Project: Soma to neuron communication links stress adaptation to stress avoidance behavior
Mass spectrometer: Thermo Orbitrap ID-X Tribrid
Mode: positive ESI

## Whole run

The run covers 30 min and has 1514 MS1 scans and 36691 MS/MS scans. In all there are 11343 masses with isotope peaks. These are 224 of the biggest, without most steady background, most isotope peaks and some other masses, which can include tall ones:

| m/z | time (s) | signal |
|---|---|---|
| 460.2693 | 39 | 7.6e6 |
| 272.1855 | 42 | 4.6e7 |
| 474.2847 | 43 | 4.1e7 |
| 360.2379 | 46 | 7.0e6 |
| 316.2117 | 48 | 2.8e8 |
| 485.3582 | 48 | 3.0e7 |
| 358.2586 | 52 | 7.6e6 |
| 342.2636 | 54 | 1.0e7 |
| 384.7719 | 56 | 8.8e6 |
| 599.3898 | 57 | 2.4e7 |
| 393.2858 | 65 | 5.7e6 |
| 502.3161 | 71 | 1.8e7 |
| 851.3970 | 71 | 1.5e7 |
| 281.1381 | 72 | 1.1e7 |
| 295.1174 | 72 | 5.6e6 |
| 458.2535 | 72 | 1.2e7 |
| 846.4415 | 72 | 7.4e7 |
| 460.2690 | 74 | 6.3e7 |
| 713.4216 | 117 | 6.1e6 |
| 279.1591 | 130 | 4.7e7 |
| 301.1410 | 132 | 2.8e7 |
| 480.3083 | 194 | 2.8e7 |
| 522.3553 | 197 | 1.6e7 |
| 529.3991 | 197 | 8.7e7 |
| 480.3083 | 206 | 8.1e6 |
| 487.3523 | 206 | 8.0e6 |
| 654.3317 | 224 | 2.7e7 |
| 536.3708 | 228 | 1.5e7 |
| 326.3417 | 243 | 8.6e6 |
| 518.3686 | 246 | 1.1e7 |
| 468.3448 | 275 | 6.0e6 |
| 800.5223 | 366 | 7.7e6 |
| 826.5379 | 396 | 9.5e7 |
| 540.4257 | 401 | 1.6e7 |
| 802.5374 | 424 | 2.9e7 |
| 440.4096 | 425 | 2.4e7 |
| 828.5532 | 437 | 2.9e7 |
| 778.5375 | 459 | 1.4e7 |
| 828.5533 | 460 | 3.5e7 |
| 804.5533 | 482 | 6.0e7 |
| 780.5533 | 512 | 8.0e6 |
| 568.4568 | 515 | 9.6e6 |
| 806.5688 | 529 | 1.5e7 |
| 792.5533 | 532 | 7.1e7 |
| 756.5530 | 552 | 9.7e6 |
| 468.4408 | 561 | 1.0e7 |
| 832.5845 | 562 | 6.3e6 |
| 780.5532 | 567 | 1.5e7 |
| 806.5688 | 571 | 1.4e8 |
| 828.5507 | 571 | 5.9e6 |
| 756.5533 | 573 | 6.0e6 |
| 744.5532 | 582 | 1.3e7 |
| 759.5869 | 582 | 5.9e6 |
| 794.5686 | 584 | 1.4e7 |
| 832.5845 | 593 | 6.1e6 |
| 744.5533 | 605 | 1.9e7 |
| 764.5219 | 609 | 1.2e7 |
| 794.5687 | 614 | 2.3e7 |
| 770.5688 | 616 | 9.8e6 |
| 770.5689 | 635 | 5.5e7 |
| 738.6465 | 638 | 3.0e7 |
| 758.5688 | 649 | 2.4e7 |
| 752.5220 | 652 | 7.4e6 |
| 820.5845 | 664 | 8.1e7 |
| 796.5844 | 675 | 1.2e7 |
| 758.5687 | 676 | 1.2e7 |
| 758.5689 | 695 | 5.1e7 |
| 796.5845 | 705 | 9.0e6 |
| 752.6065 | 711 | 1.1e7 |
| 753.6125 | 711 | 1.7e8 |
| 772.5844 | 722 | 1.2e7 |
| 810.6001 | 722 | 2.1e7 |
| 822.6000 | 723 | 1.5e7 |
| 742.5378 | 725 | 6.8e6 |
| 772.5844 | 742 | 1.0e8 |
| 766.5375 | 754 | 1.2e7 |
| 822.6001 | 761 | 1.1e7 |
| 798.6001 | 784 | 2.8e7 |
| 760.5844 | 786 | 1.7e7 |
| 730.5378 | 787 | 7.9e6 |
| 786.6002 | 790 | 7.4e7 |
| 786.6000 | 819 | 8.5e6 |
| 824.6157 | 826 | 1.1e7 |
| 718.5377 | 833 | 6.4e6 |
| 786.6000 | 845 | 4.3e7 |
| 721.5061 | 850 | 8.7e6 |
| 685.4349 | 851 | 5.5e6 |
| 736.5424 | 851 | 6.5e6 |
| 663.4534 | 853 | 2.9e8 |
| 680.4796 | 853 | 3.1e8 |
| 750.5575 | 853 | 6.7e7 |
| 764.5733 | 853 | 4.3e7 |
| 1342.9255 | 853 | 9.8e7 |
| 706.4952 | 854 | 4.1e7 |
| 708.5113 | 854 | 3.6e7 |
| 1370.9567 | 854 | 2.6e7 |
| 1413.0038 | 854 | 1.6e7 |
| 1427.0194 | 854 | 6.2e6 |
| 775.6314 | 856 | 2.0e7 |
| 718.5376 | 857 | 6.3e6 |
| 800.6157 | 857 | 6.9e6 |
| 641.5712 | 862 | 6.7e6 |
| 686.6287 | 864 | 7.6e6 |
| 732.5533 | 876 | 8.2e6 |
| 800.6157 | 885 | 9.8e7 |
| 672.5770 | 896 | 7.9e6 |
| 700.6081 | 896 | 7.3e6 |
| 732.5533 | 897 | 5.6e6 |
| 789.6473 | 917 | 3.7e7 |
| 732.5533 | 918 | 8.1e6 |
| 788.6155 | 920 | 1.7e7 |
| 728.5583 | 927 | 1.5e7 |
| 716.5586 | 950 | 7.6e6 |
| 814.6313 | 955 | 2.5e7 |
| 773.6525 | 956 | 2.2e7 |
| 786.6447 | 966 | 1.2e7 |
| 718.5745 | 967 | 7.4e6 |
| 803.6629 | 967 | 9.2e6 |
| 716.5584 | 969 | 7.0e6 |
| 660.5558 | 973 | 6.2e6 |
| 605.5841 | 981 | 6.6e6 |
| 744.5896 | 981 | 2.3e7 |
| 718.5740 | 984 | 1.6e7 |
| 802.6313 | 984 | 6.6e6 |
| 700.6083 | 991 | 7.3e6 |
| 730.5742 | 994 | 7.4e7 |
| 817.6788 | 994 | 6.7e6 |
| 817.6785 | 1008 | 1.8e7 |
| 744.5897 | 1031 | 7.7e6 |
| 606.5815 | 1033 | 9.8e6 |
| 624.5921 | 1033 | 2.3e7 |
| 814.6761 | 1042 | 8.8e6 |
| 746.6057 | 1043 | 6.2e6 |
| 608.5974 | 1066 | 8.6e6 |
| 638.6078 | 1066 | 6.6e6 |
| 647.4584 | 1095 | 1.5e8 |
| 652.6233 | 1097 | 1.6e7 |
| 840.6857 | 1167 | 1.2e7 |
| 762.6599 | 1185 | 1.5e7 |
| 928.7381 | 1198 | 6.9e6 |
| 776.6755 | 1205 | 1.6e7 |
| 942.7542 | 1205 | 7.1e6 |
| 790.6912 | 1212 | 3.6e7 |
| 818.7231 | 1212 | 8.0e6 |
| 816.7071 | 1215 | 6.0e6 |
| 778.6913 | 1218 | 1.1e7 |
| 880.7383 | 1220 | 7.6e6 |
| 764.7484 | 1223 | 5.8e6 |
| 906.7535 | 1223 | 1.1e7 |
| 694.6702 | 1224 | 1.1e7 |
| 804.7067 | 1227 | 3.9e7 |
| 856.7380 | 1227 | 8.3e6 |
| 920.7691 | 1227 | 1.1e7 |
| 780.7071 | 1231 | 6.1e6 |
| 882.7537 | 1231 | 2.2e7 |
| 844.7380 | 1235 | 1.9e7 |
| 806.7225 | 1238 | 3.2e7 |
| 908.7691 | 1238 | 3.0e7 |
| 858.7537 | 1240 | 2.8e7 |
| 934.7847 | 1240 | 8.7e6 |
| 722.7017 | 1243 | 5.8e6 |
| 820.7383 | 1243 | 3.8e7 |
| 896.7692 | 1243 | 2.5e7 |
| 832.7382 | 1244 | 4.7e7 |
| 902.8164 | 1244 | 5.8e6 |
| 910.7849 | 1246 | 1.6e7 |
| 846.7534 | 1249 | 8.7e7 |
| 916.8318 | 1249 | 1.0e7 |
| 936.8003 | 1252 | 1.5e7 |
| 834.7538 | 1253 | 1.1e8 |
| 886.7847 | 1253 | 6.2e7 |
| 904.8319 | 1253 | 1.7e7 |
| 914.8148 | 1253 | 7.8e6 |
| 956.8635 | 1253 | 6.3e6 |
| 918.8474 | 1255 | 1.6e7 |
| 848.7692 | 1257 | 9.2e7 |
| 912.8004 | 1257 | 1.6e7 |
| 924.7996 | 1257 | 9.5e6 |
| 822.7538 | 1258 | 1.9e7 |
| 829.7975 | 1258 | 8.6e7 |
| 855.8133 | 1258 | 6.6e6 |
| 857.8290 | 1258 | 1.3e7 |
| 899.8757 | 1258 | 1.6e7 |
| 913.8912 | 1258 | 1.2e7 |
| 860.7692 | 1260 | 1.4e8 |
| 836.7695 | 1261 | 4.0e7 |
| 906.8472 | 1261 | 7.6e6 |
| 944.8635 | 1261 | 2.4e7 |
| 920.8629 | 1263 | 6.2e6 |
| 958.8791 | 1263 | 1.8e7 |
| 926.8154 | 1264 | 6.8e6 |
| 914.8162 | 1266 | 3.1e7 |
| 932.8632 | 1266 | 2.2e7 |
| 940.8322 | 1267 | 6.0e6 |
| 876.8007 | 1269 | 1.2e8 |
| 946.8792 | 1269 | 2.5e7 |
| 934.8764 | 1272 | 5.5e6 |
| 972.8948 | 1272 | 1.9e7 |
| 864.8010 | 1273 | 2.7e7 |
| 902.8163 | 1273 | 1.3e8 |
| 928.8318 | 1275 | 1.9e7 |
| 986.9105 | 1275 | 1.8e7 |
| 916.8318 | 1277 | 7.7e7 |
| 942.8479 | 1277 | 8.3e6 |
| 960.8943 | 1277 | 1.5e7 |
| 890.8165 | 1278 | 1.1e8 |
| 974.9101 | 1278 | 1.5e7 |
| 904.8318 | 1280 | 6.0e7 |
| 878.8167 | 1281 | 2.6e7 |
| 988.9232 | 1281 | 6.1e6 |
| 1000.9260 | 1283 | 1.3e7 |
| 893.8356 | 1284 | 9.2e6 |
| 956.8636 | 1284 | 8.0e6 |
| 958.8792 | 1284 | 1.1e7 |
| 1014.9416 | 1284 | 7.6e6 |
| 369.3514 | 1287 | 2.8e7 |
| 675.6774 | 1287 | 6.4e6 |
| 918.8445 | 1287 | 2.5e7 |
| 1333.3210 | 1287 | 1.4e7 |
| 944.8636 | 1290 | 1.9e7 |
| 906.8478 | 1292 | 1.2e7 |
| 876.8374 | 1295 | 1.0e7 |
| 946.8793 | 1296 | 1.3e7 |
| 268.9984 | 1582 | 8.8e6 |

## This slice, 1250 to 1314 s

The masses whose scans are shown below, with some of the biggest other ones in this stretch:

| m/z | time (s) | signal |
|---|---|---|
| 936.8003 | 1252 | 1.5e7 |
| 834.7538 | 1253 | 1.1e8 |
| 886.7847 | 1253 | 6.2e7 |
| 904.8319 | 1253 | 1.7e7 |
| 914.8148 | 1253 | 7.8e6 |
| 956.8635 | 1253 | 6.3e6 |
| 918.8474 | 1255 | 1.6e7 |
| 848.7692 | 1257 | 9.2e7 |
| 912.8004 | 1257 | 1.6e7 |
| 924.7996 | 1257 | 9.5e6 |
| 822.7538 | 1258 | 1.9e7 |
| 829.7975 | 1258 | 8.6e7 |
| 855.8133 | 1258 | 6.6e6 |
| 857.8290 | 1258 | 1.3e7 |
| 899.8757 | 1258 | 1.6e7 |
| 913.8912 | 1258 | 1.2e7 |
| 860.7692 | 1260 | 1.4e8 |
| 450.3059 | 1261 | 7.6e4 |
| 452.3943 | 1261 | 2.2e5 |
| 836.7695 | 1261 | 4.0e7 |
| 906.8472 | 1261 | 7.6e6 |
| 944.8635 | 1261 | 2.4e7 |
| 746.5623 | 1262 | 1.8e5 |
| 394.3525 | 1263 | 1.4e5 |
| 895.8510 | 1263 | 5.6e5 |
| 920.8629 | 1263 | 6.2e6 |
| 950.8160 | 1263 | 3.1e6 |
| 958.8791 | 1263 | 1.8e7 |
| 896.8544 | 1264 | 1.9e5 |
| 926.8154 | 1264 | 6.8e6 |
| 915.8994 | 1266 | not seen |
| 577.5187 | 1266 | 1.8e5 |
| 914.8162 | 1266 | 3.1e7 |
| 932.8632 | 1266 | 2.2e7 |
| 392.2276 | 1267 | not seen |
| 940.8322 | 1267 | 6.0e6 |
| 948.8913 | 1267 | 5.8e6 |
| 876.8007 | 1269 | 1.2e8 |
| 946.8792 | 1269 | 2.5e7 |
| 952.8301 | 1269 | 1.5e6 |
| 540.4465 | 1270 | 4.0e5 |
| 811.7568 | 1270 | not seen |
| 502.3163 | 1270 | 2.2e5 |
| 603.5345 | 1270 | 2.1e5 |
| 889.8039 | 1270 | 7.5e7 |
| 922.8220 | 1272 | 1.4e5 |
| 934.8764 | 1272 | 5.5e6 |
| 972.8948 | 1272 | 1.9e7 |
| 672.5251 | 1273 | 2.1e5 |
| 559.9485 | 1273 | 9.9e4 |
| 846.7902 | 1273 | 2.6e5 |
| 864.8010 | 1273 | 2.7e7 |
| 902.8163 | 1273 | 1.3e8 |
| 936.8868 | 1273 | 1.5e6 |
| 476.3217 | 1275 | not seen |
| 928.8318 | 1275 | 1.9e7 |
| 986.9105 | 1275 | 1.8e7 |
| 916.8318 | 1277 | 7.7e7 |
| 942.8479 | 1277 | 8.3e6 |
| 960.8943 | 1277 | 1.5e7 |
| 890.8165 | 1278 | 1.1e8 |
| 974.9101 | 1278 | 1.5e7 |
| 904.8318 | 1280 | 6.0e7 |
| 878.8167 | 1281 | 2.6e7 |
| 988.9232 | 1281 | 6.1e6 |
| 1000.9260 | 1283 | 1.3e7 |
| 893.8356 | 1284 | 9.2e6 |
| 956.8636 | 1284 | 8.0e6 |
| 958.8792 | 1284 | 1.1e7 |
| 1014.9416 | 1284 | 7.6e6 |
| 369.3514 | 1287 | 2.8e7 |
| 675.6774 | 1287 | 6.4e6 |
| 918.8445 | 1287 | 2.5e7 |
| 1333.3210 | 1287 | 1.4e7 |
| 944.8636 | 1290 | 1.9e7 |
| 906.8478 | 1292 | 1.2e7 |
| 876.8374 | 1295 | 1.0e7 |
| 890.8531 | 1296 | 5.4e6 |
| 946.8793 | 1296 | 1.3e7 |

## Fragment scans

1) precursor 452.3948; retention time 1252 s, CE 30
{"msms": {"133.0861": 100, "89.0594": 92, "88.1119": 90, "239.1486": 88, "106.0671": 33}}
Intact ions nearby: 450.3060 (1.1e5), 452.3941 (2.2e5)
Tentative composition C24H54NO6+.
Peaks: 239.1486 C10H23O6+

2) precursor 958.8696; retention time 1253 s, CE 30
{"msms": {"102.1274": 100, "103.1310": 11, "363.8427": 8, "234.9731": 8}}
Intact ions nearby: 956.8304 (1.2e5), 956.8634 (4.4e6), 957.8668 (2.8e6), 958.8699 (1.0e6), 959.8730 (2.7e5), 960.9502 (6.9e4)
Tentative composition C61H114NO6+. What was isolated is the M+2 isotope of that ion.

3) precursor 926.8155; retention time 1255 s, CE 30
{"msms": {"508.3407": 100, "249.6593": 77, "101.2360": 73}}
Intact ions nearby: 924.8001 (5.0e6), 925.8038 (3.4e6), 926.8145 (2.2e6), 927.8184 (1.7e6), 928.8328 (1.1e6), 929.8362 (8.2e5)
Tentative composition C59H108NO6+. A better scan would help confirm this. Some main peaks are unassigned, so the spectrum may be mixed.

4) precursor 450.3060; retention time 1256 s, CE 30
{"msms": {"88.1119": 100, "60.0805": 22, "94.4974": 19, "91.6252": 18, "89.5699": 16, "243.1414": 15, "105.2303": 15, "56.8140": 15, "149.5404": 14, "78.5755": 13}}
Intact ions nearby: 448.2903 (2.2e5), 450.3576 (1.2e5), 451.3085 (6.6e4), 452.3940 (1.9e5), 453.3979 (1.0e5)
Tentative composition C22H44NO8+. Another ion of the same compound would help confirm this. Some main peaks are unassigned, so the spectrum may be mixed.

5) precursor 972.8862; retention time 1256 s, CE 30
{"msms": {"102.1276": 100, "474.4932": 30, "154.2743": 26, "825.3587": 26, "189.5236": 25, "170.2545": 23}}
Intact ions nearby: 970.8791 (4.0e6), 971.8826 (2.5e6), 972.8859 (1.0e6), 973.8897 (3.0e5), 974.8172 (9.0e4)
Tentative composition C62H116NO6+. What was isolated is the M+2 isotope of that ion.

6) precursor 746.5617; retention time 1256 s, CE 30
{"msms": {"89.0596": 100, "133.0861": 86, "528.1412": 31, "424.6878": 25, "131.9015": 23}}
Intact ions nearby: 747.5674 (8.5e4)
Ion C37H80NO13+, likely [M+NH4]+ of C37H76O13; structure open.
Possible structures for C37H76O13 [M+NH4]+ (probability): CCCCCCCCCCCCCOCCOCCOCCOCCOCCOCCOCCOCCOCCOCCOCCOCCO, p=18%; none of these, p=82%
Peaks: 89.0596 C4H9O2+; 133.0861 C6H13O3+

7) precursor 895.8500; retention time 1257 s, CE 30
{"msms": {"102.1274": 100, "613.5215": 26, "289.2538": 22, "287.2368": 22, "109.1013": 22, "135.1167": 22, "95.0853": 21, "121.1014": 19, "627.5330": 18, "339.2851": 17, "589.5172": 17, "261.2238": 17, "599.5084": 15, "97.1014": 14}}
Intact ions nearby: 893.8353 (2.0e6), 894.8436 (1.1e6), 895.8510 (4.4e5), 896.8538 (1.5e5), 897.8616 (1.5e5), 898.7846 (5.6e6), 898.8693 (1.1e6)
Tentative composition C56H112NO6+. What was isolated is the M+1 isotope of that ion.

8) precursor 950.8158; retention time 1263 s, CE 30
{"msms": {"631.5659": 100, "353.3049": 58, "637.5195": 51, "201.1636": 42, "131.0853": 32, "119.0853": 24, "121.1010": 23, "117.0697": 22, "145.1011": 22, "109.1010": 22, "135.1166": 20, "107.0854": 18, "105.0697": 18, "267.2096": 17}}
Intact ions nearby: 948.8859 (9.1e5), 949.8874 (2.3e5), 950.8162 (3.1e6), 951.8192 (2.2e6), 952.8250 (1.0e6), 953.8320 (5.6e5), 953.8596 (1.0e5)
Ion C61H108NO6+, likely [M+NH4]+ of C61H104O6; structure open.
Peaks: 105.0697 C8H9+; 107.0854 C8H11+; 109.1010 C8H13+; 117.0697 C9H9+; 119.0853 C9H11+; 121.1010 C9H13+; 131.0853 C10H11+; 135.1166 C10H15+; 145.1011 C11H13+; 201.1636 C15H21+; 267.2096 C20H27+; 353.3049 C22H41O3+; 631.5659 C41H75O4+; 637.5195 C42H69O4+

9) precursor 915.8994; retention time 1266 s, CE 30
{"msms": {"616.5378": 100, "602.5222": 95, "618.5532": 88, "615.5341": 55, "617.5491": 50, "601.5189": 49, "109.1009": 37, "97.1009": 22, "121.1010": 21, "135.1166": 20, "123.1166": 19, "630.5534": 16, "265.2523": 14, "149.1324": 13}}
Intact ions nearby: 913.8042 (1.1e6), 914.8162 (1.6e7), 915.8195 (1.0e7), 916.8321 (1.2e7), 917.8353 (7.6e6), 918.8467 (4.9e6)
Fragments with one fitting formula: 149.1324 C11H17+, 135.1166 C10H15+, 123.1166 C9H15+, 121.1010 C9H13+, 109.1009 C8H13+, 97.1009 C7H13+.

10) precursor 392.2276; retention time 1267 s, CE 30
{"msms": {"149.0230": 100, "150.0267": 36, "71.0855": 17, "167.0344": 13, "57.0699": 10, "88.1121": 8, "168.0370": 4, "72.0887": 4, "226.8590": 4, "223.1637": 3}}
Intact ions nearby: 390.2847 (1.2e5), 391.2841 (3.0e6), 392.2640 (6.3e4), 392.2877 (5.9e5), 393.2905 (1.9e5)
Tentative composition C18H34NO8+. This spectrum alone may not be enough to confirm it.
Peaks: 57.0699 C4H9+; 71.0855 C5H11+; 149.0230 C8H5O3+; 167.0344 C8H7O4+

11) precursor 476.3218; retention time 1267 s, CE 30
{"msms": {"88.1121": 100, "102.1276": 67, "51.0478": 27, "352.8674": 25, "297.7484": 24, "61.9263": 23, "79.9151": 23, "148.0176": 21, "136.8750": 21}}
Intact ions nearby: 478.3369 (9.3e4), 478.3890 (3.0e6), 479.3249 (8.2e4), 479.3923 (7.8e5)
Ranked ion formulas (unconfirmed): C24H46NO8+, score 0.30. Fragments with one fitting formula: 102.1276 C6H16N+, 88.1121 C5H14N+.

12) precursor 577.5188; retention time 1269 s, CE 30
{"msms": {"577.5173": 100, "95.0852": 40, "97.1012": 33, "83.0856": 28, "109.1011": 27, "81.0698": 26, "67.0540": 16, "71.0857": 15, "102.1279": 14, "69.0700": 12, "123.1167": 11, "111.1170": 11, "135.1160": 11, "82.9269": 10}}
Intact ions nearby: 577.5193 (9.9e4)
Tentative composition C37H69O4+.
Peaks: 67.0540 C5H7+; 69.0700 C5H9+; 71.0857 C5H11+; 81.0698 C6H9+; 83.0856 C6H11+; 95.0852 C7H11+; 97.1012 C7H13+; 109.1011 C8H13+; 111.1170 C8H15+; 123.1167 C9H15+; 135.1160 C10H15+; 577.5173 C37H69O4+ (precursor)

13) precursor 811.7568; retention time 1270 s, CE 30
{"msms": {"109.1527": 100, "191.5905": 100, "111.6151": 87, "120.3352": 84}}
Tentative composition C50H100NO6+. What was isolated is the M+1 isotope of that ion.

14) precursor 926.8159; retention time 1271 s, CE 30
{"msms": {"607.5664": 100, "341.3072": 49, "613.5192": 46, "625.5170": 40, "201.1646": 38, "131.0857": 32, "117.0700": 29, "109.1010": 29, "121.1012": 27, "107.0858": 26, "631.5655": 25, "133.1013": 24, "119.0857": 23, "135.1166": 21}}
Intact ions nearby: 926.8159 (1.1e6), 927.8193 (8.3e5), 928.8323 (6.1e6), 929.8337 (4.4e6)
Composition C59H108NO6+; not identified further.
Peaks: 107.0858 C8H11+; 109.1010 C8H13+; 117.0700 C9H9+; 119.0857 C9H11+; 121.1012 C9H13+; 131.0857 C10H11+; 133.1013 C10H13+; 135.1166 C10H15+; 341.3072 C24H39N+•; 607.5664 C39H75O4+; 613.5192 C40H69O4+; 625.5170 C41H69O4+; 631.5655 C41H75O4+

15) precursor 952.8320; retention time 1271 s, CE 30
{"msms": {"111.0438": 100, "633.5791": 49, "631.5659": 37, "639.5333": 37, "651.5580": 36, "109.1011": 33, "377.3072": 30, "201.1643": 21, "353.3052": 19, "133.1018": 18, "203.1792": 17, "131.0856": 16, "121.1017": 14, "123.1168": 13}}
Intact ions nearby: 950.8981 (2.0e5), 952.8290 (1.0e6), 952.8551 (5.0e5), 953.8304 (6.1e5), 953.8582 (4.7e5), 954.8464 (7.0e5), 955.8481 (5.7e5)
Composition C61H110NO6+; not identified further.
Peaks: 109.1011 C8H13+; 111.0438 C6H7O2+; 121.1017 C9H13+; 123.1168 C9H15+; 131.0856 C10H11+; 133.1018 C10H13+; 201.1643 C15H21+; 203.1792 C15H23+; 353.3052 C22H41O3+; 377.3072 C27H39N+•; 631.5659 C41H75O4+; 633.5791 C41H77O4+; 639.5333 C42H71O4+; 651.5580 C43H73NO3+•

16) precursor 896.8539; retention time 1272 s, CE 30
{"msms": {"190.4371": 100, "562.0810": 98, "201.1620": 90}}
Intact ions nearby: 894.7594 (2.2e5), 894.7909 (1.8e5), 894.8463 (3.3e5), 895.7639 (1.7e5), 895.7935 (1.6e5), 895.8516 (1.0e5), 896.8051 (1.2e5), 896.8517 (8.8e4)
Tentative composition C56H112NO6+. What was isolated is the M+2 isotope of that ion. The spectrum may be mixed.

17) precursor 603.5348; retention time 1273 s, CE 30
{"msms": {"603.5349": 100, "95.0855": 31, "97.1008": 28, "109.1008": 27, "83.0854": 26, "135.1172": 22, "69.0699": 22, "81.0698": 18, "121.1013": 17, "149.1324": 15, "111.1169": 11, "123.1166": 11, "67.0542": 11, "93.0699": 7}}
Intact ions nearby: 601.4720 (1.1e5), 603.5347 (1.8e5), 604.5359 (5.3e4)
Composition C39H71O4+; not identified further.
Peaks: 67.0542 C5H7+; 69.0699 C5H9+; 81.0698 C6H9+; 83.0854 C6H11+; 93.0699 C7H9+; 95.0855 C7H11+; 97.1008 C7H13+; 109.1008 C8H13+; 111.1169 C8H15+; 121.1013 C9H13+; 123.1166 C9H15+; 135.1172 C10H15+; 149.1324 C11H17+; 603.5349 C39H71O4+ (precursor)

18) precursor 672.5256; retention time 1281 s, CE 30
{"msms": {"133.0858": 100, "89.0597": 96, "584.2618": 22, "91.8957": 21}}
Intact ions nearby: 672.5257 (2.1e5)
Ion C34H74NO11+, likely [M+NH4]+ of C34H70O11; structure open.
Possible structures for C34H70O11 [M+NH4]+ (probability): CCCCCCCCCCCCCCOCCOCCOCCOCCOCCOCCOCCOCCOCCOCCO, p=26%; CCCCCCCOCCOCCOCCOCCOCCOCCOCCOCCOCCOCCOCCCCCCC, p=4%; CCCCCCCCOCCOCCOCCOCCOCCOCCOCCOCCOCCOCCOCCCCCC, p=3%; none of these, p=67%
Peaks: 89.0597 C4H9O2+; 133.0858 C6H13O3+

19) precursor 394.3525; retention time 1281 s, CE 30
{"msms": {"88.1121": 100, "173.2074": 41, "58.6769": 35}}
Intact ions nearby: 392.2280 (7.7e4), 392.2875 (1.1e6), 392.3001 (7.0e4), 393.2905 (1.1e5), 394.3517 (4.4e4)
Tentative composition C21H48NO5+. A better scan would help confirm this.

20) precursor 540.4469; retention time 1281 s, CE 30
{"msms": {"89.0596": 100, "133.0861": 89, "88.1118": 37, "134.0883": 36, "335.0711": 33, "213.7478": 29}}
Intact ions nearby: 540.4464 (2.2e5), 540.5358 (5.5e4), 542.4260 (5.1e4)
Tentative composition C28H62NO8+.

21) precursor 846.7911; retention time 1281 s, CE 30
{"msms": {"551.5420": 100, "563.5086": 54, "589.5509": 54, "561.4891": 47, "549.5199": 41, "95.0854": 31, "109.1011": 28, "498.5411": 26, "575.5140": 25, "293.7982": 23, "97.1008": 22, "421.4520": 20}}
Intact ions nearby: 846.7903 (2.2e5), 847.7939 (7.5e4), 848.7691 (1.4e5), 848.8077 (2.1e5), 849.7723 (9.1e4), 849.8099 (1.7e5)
Tentative composition C54H104NO5+. A better scan would help confirm this.

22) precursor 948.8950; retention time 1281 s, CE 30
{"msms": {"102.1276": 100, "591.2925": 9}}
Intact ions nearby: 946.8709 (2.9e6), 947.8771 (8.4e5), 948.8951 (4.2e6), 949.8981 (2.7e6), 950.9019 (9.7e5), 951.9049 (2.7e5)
Composition C60H118NO6+; not identified further. A better scan would help confirm this.

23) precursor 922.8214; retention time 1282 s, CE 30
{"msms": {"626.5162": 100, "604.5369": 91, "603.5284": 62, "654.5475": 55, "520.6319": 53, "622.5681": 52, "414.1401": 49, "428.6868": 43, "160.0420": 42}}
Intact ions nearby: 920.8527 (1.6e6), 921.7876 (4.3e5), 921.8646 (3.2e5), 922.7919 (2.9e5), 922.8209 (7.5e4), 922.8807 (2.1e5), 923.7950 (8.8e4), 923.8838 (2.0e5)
Tentative composition C58H109NNaO5+. Another ion of the same compound would help confirm this. The spectrum may be mixed.

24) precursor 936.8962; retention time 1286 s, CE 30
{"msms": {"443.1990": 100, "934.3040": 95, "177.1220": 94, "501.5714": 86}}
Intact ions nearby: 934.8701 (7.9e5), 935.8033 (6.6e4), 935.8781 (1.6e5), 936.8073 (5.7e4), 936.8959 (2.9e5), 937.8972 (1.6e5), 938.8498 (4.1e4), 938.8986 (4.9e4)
Tentative composition C59H118NO6+. A better scan would help confirm this.

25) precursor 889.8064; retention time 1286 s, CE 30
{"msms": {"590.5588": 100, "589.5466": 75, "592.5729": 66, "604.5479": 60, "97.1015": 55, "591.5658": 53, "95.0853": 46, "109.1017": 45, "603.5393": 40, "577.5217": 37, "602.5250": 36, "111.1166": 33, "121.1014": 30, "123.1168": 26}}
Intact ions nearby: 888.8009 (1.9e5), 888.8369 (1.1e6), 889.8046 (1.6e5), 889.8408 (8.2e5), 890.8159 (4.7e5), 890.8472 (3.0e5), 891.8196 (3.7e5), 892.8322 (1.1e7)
Composition C56H106NO6+; not identified further. What was isolated is the M+1 isotope of that ion. The spectrum may be mixed.

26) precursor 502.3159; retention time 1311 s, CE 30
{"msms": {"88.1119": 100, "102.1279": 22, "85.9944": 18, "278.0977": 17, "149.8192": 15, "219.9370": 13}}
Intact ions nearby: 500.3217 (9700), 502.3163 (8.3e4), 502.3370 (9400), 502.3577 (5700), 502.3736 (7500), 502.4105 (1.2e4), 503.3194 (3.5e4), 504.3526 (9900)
Ranked ion formulas (unconfirmed): C29H44NO6+, score 0.54. Fragments with one fitting formula: 102.1279 C6H16N+, 88.1119 C5H14N+.

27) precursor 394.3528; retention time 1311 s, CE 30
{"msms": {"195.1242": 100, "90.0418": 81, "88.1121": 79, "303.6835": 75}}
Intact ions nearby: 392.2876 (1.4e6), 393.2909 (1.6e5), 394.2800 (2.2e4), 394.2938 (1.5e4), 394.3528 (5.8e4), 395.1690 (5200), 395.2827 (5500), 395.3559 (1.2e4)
Tentative composition C21H48NO5+. A better scan would help confirm this.

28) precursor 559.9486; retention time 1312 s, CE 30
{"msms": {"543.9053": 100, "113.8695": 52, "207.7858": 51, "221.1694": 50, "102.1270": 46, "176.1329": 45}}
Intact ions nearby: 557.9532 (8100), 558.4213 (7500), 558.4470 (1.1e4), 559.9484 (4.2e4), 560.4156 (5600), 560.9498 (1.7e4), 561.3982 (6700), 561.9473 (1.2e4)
Reads as inorganic or metal-containing ion. A better scan would help confirm this.

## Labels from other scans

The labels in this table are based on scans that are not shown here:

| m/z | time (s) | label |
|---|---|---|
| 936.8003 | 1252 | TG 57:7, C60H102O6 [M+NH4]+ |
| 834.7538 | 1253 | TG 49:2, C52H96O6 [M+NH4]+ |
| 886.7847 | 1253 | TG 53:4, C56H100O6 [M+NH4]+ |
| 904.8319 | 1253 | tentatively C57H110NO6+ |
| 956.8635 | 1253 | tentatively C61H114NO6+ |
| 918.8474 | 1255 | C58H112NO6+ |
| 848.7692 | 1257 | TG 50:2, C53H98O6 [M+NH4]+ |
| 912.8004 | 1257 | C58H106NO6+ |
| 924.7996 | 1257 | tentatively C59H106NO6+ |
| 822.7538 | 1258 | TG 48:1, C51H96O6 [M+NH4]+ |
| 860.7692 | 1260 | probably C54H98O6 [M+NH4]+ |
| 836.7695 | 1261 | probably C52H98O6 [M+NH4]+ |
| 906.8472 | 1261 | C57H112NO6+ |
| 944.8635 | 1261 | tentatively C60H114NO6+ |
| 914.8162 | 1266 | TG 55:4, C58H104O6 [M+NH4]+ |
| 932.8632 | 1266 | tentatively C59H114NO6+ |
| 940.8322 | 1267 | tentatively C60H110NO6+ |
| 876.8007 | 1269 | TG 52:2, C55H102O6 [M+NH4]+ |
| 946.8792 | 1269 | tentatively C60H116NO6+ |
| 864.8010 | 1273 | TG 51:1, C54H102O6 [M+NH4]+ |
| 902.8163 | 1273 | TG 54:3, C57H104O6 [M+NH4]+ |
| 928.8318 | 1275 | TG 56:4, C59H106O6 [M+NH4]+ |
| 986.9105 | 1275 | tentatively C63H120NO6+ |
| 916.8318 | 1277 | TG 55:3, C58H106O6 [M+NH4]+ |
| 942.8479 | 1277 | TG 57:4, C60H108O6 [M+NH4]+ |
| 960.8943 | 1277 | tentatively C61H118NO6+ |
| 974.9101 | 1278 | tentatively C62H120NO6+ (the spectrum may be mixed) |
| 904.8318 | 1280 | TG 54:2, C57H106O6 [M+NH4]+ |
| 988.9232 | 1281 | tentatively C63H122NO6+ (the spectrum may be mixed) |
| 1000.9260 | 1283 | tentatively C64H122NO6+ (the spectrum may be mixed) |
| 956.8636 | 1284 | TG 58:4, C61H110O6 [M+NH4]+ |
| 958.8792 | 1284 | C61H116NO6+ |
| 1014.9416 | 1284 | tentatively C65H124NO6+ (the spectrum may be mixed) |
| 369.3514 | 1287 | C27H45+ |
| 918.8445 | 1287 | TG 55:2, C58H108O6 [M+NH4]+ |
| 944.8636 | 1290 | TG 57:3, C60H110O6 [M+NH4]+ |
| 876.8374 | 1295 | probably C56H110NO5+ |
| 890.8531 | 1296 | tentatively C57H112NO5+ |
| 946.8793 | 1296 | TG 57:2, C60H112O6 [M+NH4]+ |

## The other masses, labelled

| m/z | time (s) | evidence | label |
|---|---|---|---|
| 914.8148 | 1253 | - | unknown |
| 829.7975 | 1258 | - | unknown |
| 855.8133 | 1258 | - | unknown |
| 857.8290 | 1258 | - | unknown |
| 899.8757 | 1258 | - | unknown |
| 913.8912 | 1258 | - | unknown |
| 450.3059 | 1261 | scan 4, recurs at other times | tentatively C22H44NO8+ (the spectrum may be mixed) (perhaps background, or a peak's tail) |
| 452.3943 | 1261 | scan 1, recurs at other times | tentatively C24H54NO6+ (perhaps background, or a peak's tail) |
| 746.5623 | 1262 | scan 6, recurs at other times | probably C37H76O13 [M+NH4]+ (perhaps background, or a peak's tail) |
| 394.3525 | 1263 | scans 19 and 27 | tentatively C21H48NO5+ |
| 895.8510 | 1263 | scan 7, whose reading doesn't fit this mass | unknown |
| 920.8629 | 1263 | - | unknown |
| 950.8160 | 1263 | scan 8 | probably C61H104O6 [M+NH4]+ |
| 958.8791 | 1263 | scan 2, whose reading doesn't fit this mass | unknown |
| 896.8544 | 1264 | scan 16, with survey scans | probably an isotope peak of 895.8510 |
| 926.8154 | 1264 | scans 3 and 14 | tentatively C59H108NO6+ (the spectrum may be mixed) |
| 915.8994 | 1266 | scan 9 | unknown |
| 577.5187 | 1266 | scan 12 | tentatively C37H69O4+ |
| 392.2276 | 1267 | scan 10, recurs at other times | tentatively C18H34NO8+ (not in the survey scan, so doubtful) (perhaps background, or a peak's tail) |
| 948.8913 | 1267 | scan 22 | probably C60H118NO6+ |
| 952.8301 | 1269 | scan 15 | C61H110NO6+ |
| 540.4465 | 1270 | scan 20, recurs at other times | tentatively C28H62NO8+ (perhaps background, or a peak's tail) |
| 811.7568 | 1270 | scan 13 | perhaps an isotope peak of C50H100NO6+ (not in the survey scan, so doubtful) |
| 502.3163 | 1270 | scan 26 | unknown |
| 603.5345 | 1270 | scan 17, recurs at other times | C39H71O4+ (perhaps background, or a peak's tail) |
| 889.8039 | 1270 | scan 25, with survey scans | probably an isotope peak of 888.8005 |
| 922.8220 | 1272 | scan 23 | tentatively C58H109NNaO5+ (the spectrum may be mixed) |
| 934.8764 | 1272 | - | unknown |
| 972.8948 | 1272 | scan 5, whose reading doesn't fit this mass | unknown |
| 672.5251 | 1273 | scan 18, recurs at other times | probably C34H70O11 [M+NH4]+ (perhaps background, or a peak's tail) |
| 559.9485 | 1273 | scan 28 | probably an inorganic or metal-containing ion |
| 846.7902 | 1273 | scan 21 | tentatively C54H104NO5+ |
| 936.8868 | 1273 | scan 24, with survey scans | probably an isotope peak of 934.8764, and not the ion that its scan alone suggests |
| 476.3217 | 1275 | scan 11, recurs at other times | unknown (perhaps background, or a peak's tail) |
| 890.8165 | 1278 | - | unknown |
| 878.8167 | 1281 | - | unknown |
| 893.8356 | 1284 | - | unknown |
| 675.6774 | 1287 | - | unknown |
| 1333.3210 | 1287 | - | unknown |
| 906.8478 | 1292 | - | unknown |